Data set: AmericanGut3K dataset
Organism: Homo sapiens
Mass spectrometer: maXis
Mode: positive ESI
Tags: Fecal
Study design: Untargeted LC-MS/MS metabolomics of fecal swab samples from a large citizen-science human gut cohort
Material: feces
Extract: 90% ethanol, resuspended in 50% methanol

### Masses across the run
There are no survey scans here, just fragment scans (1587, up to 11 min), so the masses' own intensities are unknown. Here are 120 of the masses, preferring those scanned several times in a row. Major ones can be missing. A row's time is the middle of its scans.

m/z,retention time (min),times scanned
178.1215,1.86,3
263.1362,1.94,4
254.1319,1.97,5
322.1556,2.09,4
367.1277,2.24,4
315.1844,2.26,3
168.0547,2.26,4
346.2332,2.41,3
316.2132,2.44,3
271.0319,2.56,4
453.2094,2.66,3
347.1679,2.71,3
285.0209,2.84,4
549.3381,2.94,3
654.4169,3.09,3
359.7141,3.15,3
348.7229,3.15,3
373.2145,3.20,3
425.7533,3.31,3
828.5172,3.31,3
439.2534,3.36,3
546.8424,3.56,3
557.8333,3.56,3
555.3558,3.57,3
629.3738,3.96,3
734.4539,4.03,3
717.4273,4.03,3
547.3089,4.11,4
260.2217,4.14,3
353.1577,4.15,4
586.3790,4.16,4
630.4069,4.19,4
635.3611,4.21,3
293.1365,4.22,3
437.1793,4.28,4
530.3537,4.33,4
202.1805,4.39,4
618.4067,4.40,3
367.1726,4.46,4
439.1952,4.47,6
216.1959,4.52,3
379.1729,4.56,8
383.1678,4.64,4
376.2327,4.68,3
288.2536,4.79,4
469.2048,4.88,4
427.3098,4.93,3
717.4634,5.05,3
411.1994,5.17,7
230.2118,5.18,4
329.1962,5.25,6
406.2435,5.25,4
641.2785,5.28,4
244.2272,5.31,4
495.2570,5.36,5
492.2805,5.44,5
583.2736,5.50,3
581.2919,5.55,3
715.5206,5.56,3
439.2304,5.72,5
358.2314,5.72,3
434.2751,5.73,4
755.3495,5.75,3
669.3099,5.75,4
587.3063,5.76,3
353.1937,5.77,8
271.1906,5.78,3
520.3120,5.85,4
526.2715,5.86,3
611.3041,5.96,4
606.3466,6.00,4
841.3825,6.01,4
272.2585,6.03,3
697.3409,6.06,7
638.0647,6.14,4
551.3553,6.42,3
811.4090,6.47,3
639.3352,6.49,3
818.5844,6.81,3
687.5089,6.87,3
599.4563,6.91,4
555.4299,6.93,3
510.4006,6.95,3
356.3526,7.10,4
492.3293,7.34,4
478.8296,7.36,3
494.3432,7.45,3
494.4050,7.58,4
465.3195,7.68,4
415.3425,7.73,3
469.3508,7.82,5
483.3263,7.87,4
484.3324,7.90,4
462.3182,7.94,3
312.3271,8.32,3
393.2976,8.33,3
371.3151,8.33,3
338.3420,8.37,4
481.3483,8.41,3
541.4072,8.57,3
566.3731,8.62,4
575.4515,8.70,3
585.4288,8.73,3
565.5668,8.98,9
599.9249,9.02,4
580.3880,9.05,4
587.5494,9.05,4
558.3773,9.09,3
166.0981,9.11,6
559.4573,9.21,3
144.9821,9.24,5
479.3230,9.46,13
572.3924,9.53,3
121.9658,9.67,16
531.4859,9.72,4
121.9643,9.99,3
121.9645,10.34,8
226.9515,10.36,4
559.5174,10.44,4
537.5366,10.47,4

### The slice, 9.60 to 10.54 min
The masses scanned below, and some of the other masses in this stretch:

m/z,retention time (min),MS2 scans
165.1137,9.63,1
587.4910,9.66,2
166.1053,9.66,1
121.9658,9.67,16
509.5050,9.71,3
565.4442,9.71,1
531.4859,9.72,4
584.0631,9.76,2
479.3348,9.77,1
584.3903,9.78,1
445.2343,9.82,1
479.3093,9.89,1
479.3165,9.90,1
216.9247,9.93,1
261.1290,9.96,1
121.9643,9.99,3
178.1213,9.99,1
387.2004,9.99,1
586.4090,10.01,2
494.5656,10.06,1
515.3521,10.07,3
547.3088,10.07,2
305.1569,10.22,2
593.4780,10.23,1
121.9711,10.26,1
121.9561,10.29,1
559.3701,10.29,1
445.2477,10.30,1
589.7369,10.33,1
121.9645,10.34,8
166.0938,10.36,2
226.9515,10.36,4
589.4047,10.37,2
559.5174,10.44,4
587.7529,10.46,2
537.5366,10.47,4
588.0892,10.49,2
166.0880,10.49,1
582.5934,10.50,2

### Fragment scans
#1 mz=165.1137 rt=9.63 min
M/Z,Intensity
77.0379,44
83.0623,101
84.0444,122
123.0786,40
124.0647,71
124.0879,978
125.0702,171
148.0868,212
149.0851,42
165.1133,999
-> Best ion formula, uncertain: C8H13N4+. A better scan would help confirm this.

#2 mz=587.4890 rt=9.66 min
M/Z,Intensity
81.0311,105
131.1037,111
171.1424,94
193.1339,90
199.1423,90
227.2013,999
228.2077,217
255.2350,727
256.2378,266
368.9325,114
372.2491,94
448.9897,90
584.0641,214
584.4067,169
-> Best ion formula, uncertain: C34H67O7+. (p = 0.57).
Assigned peaks:
  227.2013: C14H27O2+

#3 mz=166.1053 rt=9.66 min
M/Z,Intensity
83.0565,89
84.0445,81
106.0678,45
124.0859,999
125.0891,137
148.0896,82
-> No confident formula. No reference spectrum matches.

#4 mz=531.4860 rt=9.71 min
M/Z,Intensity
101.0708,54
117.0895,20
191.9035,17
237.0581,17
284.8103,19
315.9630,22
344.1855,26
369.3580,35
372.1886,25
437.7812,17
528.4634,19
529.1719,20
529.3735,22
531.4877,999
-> Composition C32H64N2NaO2+; not identified further. Another ion of the same compound would help confirm this.

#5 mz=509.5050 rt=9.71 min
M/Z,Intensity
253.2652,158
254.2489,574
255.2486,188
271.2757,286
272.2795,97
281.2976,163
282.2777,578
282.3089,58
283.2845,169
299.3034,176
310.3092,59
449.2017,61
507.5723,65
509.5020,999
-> Best ion formula, uncertain: C32H65N2O2+. A better scan would help confirm this. (p = 0.78).
Assigned peaks:
  254.2489: C16H32NO+
  282.2777: C18H36NO+
  299.3034: C18H39N2O+
  310.3092: C20H40NO+
  509.5020: C32H65N2O2+ precursor
Chance of each structure for C32H64N2O2 [M+H]+:
  N-[2-(tetradecanoylamino)ethyl]hexadecanamide, CCCCCCCCCCCCCCCC(=O)NCCNC(=O)CCCCCCCCCCCCC (0.09)
  N-[4-(tetradecanoylamino)butyl]tetradecanamide, CCCCCCCCCCCCCC(=O)NCCCCNC(=O)CCCCCCCCCCCCC (0.03)
  none of these (0.88)

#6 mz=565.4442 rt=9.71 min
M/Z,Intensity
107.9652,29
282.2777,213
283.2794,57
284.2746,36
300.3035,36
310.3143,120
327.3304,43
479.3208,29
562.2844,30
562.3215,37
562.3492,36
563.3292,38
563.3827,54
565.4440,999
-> Best ion formula, uncertain: C32H62NaO6+. Another ion of the same compound would help confirm this.

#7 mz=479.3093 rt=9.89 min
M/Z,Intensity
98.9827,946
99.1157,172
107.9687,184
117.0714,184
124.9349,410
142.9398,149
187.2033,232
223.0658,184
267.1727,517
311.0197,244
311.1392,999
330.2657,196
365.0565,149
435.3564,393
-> Fragments with one fitting formula: 99.1157 C7H15+. No confident formula. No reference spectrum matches.

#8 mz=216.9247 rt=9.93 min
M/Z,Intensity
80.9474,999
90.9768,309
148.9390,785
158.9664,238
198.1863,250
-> Likely inorganic or metal-containing ion. (p = 0.80)

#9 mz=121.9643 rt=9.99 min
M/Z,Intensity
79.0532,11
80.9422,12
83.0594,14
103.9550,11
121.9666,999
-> Likely inorganic or metal-containing ion. A better scan would help confirm this. (p = 0.70)

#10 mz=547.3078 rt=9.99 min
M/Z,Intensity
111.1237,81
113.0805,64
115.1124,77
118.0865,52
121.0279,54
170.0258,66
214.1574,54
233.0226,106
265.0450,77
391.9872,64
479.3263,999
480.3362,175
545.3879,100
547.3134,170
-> Fragments with one fitting formula: 118.0865 C5H12NO2+, 115.1124 C7H15O+. No confident formula. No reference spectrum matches.

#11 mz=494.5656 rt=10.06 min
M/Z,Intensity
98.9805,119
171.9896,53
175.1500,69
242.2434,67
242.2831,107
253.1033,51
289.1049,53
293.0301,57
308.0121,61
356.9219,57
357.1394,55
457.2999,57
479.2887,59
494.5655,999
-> Best ion formula, uncertain: C34H72N+.

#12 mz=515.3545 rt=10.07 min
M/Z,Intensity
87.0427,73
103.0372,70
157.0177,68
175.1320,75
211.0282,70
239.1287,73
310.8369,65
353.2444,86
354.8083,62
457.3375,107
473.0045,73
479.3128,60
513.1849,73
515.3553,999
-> Best ion formula, uncertain: C28H51O8+. A better scan would help confirm this.

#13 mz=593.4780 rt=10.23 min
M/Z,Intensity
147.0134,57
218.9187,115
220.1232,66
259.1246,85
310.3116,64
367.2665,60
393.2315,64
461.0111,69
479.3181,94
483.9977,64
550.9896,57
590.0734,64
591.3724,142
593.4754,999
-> Best ion formula, uncertain: C36H65O6+. A better scan would help confirm this.

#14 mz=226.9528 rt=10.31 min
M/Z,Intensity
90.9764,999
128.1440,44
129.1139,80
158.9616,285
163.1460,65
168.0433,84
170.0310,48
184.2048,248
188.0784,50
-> Likely salt cluster ion. (p = 0.97)

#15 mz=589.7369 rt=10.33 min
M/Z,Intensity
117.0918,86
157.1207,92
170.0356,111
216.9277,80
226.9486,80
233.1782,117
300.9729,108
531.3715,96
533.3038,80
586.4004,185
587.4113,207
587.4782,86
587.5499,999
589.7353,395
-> Fragments with one fitting formula: 117.0918 C6H13O2+. No confident formula. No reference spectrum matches.

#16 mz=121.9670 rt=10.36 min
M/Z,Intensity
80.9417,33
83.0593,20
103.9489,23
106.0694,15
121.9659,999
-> Likely inorganic or metal-containing ion. (p = 0.80)

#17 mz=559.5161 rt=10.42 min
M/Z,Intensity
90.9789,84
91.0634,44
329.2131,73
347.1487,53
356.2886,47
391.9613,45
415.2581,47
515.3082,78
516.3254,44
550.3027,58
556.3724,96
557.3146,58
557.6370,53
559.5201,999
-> Best ion formula, uncertain: C34H68N2NaO2+. Another ion of the same compound would help confirm this.

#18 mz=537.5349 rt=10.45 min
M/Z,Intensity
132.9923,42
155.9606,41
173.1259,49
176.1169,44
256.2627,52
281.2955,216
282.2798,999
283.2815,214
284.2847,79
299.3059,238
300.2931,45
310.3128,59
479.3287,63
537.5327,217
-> [M+H]+ of C34H68N2O2; a weak lead is N-[2-(hexadecanoylamino)ethyl]hexadecanamide, CCCCCCCCCCCCCCCC(=O)NCCNC(=O)CCCCCCCCCCCCCCC or something close to it. (p = 0.67). Likely class: Fatty Acyls.
Assigned peaks:
  256.2627: C16H34NO+
  281.2955: C18H37N2+
  282.2798: C18H36NO+
  299.3059: C18H39N2O+
  537.5327: C34H69N2O2+ precursor

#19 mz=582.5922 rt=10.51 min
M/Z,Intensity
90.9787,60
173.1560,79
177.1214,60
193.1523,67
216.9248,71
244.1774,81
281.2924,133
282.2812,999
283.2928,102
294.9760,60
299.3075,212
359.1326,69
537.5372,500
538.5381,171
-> Best ion formula, uncertain: C36H76N3O2+. A better scan would help confirm this.

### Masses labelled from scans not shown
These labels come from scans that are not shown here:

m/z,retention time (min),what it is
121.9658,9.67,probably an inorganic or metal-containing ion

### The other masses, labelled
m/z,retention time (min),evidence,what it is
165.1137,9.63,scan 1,tentatively C8H13N4+
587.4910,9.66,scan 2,tentatively C34H67O7+
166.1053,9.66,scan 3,not assigned
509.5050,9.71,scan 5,tentatively C32H65N2O2+
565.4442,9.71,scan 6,tentatively C32H62NaO6+
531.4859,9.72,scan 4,probably C32H64N2NaO2+
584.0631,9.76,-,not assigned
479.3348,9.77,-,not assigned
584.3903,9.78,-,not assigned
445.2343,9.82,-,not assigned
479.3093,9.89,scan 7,not assigned
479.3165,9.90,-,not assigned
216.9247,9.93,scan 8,probably an inorganic or metal-containing ion
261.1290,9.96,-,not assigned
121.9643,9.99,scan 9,probably an inorganic or metal-containing ion
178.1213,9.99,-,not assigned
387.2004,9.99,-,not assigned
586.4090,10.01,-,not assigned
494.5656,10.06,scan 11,tentatively C34H72N+
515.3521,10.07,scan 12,tentatively C28H51O8+
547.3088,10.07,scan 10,not assigned
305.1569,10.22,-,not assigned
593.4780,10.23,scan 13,tentatively C36H65O6+
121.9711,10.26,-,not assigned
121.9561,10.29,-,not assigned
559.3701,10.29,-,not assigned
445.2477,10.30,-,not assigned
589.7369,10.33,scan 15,not assigned
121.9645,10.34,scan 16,probably an inorganic or metal-containing ion
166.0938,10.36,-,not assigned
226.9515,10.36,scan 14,probably a salt cluster ion
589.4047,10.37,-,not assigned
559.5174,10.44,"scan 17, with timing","probably [M+Na]+ of the molecule that gives 537.5366 (tentatively N-[2-(hexadecanoylamino)ethyl]hexadecanamide or an isomer), usually a lab contaminant"
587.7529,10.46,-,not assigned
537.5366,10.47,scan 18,"tentatively N-[2-(hexadecanoylamino)ethyl]hexadecanamide or an isomer, C34H68N2O2 [M+H]+, usually a lab contaminant"
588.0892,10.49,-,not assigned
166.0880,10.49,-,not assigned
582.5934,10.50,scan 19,tentatively C36H76N3O2+

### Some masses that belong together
- At 10.47 min, 2 masses probably come from one molecule, tentatively N-[2-(hexadecanoylamino)ethyl]hexadecanamide or an isomer (C34H68N2O2), usually a lab contaminant: 537.5366 [M+H]+ and 559.5174 [M+Na]+.